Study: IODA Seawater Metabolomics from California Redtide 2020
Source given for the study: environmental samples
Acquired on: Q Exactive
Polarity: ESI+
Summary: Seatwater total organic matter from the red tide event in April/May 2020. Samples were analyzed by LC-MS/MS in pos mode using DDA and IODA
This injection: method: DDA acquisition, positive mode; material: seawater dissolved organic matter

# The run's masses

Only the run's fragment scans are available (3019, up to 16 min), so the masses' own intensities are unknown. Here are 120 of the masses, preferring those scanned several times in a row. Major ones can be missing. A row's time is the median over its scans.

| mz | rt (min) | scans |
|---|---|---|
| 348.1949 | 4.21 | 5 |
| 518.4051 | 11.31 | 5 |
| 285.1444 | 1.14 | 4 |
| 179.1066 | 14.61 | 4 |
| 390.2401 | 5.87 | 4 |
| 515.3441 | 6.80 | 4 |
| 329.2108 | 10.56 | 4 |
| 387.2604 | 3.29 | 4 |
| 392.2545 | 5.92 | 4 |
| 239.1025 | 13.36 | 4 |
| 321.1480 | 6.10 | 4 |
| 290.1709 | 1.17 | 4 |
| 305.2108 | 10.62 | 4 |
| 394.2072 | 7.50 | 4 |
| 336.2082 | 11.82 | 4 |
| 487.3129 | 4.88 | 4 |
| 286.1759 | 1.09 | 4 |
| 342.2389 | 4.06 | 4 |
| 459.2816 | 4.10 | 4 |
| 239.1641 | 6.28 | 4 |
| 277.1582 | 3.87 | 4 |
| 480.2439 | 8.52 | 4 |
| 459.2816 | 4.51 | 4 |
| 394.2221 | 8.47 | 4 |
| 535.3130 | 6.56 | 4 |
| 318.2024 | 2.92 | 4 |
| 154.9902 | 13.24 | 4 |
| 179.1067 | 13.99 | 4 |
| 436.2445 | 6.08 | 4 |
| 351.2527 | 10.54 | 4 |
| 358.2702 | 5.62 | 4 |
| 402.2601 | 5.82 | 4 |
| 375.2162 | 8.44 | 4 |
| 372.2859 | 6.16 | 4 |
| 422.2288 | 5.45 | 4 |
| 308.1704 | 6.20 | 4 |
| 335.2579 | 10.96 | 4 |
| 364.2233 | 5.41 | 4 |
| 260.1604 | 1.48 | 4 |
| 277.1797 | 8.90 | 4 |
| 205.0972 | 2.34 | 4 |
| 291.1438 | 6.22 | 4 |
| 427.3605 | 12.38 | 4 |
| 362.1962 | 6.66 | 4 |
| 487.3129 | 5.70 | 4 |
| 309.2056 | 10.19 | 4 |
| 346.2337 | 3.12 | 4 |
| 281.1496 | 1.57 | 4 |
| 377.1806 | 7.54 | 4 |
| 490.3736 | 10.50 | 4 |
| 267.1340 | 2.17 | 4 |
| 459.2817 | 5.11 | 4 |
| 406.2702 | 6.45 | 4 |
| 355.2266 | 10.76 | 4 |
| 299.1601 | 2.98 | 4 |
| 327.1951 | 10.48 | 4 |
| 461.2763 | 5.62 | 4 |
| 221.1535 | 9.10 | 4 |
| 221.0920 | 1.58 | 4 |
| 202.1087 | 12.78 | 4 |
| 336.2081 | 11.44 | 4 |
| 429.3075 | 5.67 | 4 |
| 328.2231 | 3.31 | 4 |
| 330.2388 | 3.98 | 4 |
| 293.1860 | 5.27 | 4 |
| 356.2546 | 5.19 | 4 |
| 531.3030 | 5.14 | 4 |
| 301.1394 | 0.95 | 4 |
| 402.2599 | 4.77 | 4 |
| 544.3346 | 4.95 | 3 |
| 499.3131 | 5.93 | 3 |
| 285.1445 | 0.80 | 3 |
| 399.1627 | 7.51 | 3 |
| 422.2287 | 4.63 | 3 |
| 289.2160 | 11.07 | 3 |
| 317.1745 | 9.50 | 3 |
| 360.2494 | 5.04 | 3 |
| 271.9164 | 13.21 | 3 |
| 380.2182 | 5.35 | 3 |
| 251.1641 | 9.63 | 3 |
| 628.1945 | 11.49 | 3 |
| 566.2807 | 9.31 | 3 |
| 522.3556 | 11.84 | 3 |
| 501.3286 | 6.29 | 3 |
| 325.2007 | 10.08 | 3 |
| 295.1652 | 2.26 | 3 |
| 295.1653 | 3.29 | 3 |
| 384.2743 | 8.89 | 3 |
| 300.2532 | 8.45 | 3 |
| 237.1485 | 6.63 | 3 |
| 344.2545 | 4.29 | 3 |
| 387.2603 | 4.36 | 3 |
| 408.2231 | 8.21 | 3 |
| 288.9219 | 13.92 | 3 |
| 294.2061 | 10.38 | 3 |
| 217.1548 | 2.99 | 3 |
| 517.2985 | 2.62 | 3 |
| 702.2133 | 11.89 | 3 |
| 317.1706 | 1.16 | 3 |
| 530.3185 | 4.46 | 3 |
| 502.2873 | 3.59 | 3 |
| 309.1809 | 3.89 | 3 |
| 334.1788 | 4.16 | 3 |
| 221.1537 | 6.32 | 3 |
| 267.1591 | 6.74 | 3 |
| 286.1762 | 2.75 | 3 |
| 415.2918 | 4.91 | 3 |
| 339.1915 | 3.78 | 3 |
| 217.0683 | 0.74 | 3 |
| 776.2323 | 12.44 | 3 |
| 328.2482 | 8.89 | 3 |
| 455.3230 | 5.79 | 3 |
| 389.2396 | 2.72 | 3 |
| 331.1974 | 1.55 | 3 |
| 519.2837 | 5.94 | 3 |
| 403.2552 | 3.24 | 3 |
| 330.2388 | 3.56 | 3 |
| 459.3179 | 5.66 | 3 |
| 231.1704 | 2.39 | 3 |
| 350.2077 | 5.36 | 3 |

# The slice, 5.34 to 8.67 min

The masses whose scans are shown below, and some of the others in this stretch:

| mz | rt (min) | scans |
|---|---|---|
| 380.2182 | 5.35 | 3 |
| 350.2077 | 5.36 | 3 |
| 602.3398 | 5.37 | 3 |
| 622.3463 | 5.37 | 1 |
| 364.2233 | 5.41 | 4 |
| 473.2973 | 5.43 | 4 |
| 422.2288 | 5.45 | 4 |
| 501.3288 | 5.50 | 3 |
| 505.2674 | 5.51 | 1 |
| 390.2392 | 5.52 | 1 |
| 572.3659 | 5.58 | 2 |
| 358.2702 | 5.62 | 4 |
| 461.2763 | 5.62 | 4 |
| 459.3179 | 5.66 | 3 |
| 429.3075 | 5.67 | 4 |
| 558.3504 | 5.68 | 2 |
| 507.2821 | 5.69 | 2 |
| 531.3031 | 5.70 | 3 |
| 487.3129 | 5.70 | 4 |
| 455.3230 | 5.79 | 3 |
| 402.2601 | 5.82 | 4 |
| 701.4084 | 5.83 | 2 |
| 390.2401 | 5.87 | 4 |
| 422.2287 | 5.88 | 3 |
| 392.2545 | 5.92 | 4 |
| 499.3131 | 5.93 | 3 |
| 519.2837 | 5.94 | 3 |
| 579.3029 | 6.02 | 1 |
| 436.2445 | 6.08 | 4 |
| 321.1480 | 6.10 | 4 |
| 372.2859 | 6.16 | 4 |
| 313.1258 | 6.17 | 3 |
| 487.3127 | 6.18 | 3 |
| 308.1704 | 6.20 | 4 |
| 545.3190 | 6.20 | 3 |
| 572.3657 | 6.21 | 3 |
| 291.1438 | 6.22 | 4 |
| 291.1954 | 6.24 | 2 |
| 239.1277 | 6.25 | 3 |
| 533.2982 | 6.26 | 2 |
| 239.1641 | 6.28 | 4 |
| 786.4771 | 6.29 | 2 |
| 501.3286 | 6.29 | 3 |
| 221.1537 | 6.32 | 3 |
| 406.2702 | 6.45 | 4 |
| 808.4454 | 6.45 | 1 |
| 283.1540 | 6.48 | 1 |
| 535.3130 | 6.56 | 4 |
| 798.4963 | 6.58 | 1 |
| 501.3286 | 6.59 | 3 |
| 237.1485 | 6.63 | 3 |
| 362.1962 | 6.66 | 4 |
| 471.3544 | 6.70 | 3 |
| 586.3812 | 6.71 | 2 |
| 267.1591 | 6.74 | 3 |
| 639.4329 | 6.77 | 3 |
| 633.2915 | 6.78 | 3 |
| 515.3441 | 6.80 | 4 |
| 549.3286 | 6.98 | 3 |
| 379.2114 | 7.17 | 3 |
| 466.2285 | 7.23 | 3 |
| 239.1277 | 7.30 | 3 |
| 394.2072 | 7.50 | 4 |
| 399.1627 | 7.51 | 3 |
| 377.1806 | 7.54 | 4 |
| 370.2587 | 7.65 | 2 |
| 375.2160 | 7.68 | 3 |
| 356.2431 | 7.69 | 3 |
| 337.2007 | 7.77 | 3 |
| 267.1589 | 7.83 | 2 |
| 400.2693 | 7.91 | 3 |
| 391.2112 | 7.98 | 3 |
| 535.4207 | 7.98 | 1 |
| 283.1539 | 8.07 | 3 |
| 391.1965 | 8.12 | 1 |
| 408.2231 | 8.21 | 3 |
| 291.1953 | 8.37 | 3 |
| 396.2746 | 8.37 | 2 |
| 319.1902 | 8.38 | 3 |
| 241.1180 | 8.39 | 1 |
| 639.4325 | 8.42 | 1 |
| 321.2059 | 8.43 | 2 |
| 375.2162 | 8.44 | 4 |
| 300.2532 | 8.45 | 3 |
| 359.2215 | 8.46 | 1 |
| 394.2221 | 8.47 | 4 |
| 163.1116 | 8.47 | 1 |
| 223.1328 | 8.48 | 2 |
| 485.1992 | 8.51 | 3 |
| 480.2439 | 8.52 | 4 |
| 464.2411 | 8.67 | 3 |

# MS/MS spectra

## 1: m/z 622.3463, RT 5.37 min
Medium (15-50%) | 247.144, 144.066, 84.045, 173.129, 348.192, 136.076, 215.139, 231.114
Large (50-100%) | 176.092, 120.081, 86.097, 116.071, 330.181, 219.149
Low-mass fragments fit 144.066 C6H10NO3+, 120.081 C8H10N+, 116.071 C5H10NO2+, 86.097 C5H12N+, 84.045 C4H6NO+.

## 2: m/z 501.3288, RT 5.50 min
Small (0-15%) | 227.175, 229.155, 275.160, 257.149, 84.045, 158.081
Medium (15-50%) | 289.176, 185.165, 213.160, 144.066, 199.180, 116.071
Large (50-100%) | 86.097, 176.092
Peaks explained: 176.092 C7H14NO4+, 86.097 C5H12N+. Best ion formula, uncertain: C24H45N4O7+.

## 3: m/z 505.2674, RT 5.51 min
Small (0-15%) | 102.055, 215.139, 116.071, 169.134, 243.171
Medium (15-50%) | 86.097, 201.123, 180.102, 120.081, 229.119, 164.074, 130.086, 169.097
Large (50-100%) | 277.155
Ranked ion formulas (unconfirmed): C23H42N2O8P+, score 0.47. Low-mass fragments fit 169.097 C8H13N2O2+, 130.086 C6H12NO2+, 120.081 C8H10N+, 102.055 C4H8NO2+, 86.097 C5H12N+.

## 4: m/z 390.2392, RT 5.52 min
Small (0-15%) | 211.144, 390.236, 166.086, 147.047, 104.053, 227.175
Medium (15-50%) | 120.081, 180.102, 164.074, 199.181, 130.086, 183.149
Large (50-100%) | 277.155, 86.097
Likely formula C21H31N3O4 ([M+H]+, ion C21H32N3O4+). A better scan would help confirm this.

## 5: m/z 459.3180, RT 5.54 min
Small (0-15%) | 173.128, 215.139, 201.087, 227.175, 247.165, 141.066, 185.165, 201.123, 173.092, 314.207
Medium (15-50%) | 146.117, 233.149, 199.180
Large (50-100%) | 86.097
Fragments: 233.149 C10H21N2O4+, 146.117 C7H16NO2+, 86.097 C5H12N+. Likely formula C22H42N4O6 ([M+H]+, ion C22H43N4O6+).

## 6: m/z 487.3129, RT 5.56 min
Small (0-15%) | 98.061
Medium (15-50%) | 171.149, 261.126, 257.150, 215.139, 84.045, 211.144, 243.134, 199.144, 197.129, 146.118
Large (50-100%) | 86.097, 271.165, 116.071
Likely formula C23H42N4O7 ([M+H]+, ion C23H43N4O7+). A better scan would help confirm this.

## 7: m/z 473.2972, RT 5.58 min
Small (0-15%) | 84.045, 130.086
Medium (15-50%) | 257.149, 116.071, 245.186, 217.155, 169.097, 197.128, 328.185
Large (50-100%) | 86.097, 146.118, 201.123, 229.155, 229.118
Likely formula C22H40N4O7 ([M+H]+, ion C22H41N4O7+). A better scan would help confirm this.

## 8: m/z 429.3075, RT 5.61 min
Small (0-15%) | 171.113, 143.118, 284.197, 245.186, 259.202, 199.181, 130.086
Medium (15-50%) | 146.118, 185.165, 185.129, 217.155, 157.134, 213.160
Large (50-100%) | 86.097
Assigned product ions: 146.118 C7H16NO2+, 86.097 C5H12N+. Likely formula C21H40N4O5 ([M+H]+, ion C21H41N4O5+).

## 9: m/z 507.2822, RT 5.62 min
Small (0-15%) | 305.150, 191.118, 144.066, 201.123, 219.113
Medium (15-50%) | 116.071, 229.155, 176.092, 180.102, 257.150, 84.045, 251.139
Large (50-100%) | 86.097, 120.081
Likely formula C25H38N4O7 ([M+H]+, ion C25H39N4O7+). A better scan would help confirm this.

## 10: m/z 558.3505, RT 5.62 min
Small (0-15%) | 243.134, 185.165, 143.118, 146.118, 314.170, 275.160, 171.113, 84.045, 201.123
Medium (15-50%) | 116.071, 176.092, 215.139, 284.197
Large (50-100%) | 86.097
Best ion formula, uncertain: C26H48N5O8+. A better scan would help confirm this.

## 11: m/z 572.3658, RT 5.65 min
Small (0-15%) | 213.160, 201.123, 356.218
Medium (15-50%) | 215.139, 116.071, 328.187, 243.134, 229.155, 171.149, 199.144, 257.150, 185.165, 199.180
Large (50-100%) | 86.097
Likely formula C27H49N5O8 ([M+H]+, ion C27H50N5O8+). A better scan would help confirm this.

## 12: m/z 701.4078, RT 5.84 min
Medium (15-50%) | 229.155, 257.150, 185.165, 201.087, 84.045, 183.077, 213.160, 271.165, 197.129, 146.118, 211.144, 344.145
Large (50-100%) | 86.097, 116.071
Ranked ion formulas (unconfirmed): C41H54FN4O5+, score 0.29. Low-mass fragments fit 146.118 C7H16NO2+, 116.071 C5H10NO2+, 86.097 C5H12N+, 84.045 C4H6NO+.

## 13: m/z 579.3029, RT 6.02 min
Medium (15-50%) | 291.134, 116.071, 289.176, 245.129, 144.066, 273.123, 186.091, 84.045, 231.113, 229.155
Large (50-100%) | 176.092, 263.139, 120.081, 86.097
Ranked ion formulas (unconfirmed): C28H43N4O9+, score 0.19. Low-mass fragments fit 144.066 C6H10NO3+, 120.081 C8H10N+, 116.071 C5H10NO2+, 86.097 C5H12N+, 84.045 C4H6NO+.

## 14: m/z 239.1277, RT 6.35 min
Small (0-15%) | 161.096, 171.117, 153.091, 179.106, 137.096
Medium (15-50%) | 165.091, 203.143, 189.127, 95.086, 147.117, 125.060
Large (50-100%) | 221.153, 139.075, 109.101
Peaks explained: 165.091 C10H13O2+, 139.075 C8H11O2+, 109.101 C8H13+, 95.086 C7H11+. Ion formula C13H19O4+; adduct and structure open.

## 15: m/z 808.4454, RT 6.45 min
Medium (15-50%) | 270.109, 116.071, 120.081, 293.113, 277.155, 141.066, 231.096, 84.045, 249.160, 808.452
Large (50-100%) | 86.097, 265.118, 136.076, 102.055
Low-mass fragments fit 136.076 C8H10NO+, 120.081 C8H10N+, 116.071 C5H10NO2+, 102.055 C4H8NO2+, 86.097 C5H12N+.

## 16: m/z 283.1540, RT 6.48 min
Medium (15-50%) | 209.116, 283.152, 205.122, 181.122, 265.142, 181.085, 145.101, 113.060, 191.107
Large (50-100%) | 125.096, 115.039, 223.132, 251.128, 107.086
Fragment formulas: 251.128 C14H19O4+, 205.122 C13H17O2+, 181.122 C11H17O2+, 125.096 C8H13O+, 115.039 C5H7O3+, 107.086 C8H11+. Likely formula C15H22O5 ([M+H]+, ion C15H23O5+).

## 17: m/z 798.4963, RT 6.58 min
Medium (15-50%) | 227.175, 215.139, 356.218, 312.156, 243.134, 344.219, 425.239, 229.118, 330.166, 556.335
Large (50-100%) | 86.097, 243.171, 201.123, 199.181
Low-mass fragments fit 86.097 C5H12N+.

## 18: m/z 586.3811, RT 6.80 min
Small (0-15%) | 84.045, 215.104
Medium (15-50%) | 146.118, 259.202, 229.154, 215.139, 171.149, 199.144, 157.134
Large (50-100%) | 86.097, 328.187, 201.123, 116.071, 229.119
Likely formula C28H51N5O8 ([M+H]+, ion C28H52N5O8+). A better scan would help confirm this.

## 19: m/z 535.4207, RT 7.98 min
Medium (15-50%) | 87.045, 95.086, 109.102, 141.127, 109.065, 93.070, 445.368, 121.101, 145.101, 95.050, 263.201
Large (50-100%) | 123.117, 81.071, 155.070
Low-mass fragments fit 155.070 C8H11O3+, 123.117 C9H15+, 95.086 C7H11+, 87.045 C4H7O2+, 81.071 C6H9+.

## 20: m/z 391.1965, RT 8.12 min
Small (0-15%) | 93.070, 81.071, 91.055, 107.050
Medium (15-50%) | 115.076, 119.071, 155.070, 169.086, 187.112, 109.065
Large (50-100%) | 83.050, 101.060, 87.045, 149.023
Assigned product ions: 149.023 C8H5O3+, 119.071 C5H11O3+, 115.076 C6H11O2+, 101.060 C5H9O2+, 87.045 C4H7O2+, 83.050 C5H7O+. Best ion formula, uncertain: C18H31O9+.

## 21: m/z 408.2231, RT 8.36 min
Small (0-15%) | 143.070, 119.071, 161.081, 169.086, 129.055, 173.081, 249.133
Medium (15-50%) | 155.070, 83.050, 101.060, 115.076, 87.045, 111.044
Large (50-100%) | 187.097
Fragments: 187.097 C9H15O4+, 155.070 C8H11O3+, 115.076 C6H11O2+, 101.060 C5H9O2+, 87.045 C4H7O2+, 83.050 C5H7O+. Likely formula C18H30O9 ([M+NH4]+, ion C18H34NO9+).
Possible structures for C18H30O9 [M+NH4]+ (probability): COC(=O)CCCCC(=O)OCCOCCOC(=O)CCCCC(=O)OC (in silico), p=16% | CCCC(C(=O)OC)C(=O)OCCOCCOC(=O)C(CCC)C(=O)OC, p=5% | COC(=O)C(C(=O)OCCOCCOC(=O)C(C(=O)OC)C(C)C)C(C)C, p=5% | something else, p=74%

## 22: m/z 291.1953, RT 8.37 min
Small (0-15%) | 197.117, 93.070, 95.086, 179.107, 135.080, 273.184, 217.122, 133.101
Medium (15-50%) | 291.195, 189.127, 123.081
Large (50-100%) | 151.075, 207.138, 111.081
Ion formula C18H27O3+; adduct and structure open.

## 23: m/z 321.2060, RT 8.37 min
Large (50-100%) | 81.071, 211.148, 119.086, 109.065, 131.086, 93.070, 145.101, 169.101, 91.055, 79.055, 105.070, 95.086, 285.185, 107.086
Fragment formulas: 211.148 C16H19+, 131.086 C10H11+, 119.086 C9H11+, 109.065 C7H9O+, 93.070 C7H9+, 81.071 C6H9+. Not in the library, but it fragments like Hydrocortisone (CC12CCC(=O)C=C1CCC1C2C(O)CC2(C)C1CCC2(O)C(=O)CO) offset by -42.0106 = -C2H2O. Formula C19H28O4, [M+H]+. Treat the relationship as a lead only.

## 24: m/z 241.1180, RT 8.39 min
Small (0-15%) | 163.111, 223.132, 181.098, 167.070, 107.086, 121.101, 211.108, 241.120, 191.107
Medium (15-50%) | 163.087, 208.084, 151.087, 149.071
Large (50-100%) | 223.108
Fragments: 223.108 C11H15N2O3+, 163.087 C9H11N2O+. Likely formula C11H16N2O4 ([M+H]+, ion C11H17N2O4+).

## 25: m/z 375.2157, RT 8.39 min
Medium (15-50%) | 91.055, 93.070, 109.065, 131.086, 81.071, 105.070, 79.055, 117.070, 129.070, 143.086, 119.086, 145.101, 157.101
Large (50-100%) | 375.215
Ion formula C22H31O5+; adduct and structure open.

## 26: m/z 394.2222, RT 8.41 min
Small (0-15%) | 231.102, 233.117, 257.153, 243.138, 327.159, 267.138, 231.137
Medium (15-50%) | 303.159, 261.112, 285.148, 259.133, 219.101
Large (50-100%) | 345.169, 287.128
Assigned product ions: 345.169 C20H25O5+, 303.159 C18H23O4+, 261.112 C15H17O4+. Likely formula C21H28O6 ([M+NH4]+, ion C21H32NO6+).

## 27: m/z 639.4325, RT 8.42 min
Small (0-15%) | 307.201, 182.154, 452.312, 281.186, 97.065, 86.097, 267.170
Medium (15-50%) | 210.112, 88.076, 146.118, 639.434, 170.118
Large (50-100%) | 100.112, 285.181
Assigned product ions: 285.181 C14H25N2O4+, 210.112 C11H16NO3+, 100.112 C6H14N+. Likely formula C33H58N4O8 ([M+H]+, ion C33H59N4O8+).

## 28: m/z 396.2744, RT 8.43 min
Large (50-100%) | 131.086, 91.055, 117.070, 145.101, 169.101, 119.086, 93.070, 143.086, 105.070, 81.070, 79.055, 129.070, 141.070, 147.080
Assigned product ions: 145.101 C11H13+, 131.086 C10H11+, 117.070 C9H9+, 91.055 C7H7+. Ion formula C22H38NO5+; adduct and structure open.

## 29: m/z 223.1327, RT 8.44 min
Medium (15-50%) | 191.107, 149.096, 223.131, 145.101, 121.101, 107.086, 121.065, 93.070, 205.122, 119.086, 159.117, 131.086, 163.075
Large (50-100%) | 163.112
Peaks explained: 191.107 C12H15O2+, 163.112 C11H15O+, 149.096 C10H13O+, 145.101 C11H13+, 121.101 C9H13+, 107.086 C8H11+. Ion formula C13H19O3+; adduct and structure open.

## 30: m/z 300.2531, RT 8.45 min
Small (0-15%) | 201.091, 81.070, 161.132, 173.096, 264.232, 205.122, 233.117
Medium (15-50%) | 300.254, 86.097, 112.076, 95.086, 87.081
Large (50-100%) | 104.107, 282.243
Assigned ions: 282.243 C17H32NO2+, 104.107 C5H14NO+. Likely formula C17H33NO3 ([M+H]+, ion C17H34NO3+).

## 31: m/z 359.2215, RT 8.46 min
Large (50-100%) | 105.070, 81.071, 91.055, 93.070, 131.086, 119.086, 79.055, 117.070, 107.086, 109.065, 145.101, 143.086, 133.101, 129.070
Assigned ions: 105.070 C8H9+, 93.070 C7H9+, 91.055 C7H7+, 81.071 C6H9+. Likely formula C22H30O4 ([M+H]+, ion C22H31O4+).
Possible structures for C22H30O4 [M+H]+ (probability): Canrenoic acid, CC12CCC(=O)C=C1C=CC1C2CCC2(C)C1CCC2(O)CCC(=O)O, p=24% | 13-epi-13-J4-NeuroP, CCC1C(=O)C=CC1C=CC(O)CC=CCC=CCC=CCCC(=O)O, p=4% | something else, p=72%

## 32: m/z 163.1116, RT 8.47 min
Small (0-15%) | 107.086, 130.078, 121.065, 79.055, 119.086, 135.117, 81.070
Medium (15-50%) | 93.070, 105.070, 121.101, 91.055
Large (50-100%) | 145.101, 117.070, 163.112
Peaks explained: 145.101 C11H13+, 117.070 C9H9+. Ion formula C11H15O+; adduct and structure open.

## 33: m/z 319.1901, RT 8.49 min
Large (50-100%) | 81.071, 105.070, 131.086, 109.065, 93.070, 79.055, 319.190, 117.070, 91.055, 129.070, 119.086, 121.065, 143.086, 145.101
Fragment formulas: 131.086 C10H11+, 109.065 C7H9O+, 105.070 C8H9+, 93.070 C7H9+, 81.071 C6H9+, 79.055 C6H7+. Ion formula C19H27O4+; adduct and structure open.

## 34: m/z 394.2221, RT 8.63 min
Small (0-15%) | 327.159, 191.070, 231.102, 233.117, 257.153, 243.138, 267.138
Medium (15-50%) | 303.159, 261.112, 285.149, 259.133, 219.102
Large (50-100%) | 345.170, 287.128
Assigned ions: 345.170 C20H25O5+, 303.159 C18H23O4+. Likely formula C21H28O6 ([M+NH4]+, ion C21H32NO6+).

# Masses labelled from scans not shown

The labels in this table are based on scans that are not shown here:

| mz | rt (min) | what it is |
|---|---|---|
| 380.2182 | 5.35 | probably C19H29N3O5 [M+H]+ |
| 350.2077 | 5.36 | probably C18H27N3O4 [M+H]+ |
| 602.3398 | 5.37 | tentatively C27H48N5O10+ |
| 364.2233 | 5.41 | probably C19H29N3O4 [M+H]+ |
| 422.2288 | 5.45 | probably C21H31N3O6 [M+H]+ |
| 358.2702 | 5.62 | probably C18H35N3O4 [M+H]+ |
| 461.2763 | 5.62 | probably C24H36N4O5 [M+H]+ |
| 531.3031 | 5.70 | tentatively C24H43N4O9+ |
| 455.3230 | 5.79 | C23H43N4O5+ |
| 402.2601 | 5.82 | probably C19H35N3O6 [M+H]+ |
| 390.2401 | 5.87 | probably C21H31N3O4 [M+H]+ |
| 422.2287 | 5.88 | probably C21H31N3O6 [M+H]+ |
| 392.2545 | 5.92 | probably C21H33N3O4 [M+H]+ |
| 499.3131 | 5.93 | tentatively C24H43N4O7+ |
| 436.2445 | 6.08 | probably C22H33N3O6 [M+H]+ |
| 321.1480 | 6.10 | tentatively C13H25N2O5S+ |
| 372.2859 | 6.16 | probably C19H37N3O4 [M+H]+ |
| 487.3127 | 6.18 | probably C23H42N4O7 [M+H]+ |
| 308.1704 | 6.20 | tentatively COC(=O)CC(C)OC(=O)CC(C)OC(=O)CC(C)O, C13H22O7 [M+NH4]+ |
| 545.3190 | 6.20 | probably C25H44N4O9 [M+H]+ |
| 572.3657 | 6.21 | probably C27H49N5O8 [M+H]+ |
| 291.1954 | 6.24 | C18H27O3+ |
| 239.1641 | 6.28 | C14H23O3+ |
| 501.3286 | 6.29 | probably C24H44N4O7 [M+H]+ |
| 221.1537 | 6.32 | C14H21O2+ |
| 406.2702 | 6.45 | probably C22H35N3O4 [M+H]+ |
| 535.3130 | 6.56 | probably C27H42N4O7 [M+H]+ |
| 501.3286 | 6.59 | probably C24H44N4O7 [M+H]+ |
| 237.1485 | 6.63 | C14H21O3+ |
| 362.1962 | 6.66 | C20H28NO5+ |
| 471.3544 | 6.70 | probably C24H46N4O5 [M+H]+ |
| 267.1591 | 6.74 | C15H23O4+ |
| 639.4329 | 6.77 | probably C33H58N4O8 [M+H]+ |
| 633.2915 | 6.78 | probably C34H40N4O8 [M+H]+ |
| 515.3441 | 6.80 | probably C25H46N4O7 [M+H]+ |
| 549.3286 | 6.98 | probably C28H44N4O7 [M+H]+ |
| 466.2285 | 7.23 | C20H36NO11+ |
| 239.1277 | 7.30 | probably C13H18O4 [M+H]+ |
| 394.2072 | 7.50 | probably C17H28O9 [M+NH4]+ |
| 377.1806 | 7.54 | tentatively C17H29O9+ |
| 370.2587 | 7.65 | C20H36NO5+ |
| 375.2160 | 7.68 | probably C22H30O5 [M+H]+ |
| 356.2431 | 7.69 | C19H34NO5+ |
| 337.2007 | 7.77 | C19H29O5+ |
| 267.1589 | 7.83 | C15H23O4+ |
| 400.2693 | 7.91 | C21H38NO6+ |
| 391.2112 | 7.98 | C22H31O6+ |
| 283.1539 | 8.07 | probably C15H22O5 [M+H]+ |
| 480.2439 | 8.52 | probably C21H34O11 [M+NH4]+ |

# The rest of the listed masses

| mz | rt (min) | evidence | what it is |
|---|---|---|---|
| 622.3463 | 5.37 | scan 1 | no label |
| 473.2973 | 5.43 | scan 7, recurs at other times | probably C22H40N4O7 [M+H]+ (perhaps background, or a peak's tail) |
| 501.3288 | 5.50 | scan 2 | tentatively C24H45N4O7+ |
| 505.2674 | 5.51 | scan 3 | no label |
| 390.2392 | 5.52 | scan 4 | probably C21H31N3O4 [M+H]+ |
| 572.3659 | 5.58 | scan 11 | probably C27H49N5O8 [M+H]+ |
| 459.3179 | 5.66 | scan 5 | probably C22H42N4O6 [M+H]+ |
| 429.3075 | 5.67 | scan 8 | probably C21H40N4O5 [M+H]+ |
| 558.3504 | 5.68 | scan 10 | tentatively C26H48N5O8+ |
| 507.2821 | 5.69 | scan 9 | probably C25H38N4O7 [M+H]+ |
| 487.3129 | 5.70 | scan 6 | probably C23H42N4O7 [M+H]+ |
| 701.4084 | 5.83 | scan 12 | no label |
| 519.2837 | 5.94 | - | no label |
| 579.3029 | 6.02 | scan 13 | no label |
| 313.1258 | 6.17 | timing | probably [M+Na]+ of the molecule that gives 308.1704 (tentatively COC(=O)CC(C)OC(=O)CC(C)OC(=O)CC(C)O) |
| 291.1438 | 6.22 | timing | probably [M+H]+ of the molecule that gives 308.1704 (tentatively COC(=O)CC(C)OC(=O)CC(C)OC(=O)CC(C)O) |
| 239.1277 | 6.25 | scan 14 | C13H19O4+ |
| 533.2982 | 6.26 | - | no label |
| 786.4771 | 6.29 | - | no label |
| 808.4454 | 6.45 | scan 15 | no label |
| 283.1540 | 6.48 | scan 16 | probably C15H22O5 [M+H]+ |
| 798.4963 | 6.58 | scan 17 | no label |
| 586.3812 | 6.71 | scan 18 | probably C28H51N5O8 [M+H]+ |
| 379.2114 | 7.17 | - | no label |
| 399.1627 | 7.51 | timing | probably [M+Na]+ of the molecule that gives 394.2072 (C17H28O9) |
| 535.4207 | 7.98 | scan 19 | no label |
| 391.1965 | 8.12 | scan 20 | tentatively C18H31O9+ |
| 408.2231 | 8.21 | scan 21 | probably C18H30O9 [M+NH4]+ |
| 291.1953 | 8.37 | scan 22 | C18H27O3+ |
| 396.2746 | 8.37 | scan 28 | C22H38NO5+ |
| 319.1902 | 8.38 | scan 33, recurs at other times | C19H27O4+ (perhaps background, or a peak's tail) |
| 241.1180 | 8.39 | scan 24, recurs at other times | probably C11H16N2O4 [M+H]+ (perhaps background, or a peak's tail) |
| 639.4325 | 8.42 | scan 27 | probably C33H58N4O8 [M+H]+ |
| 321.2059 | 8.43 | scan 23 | probably C19H28O4 [M+H]+ |
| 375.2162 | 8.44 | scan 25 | C22H31O5+ |
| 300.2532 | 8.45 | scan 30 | probably C17H33NO3 [M+H]+ |
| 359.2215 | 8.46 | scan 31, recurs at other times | probably C22H30O4 [M+H]+ (perhaps background, or a peak's tail) |
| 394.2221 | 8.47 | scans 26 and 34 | probably C21H28O6 [M+NH4]+ |
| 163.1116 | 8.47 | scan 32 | C11H15O+ |
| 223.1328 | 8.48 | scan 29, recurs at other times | C13H19O3+ (perhaps background, or a peak's tail) |
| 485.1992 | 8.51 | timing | probably [M+Na]+ of the molecule that gives 480.2439 (C21H34O11) |
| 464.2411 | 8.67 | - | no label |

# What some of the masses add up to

- At 6.20 min, 3 masses probably come from one molecule, tentatively COC(=O)CC(C)OC(=O)CC(C)OC(=O)CC(C)O (C13H22O7): 308.1704 [M+NH4]+, 291.1438 [M+H]+ and 313.1258 [M+Na]+.
- At 7.50 min, 2 masses probably come from one molecule, C17H28O9: 394.2072 [M+NH4]+ and 399.1627 [M+Na]+.
- At 8.52 min, 2 masses probably come from one molecule, C21H34O11: 480.2439 [M+NH4]+ and 485.1992 [M+Na]+.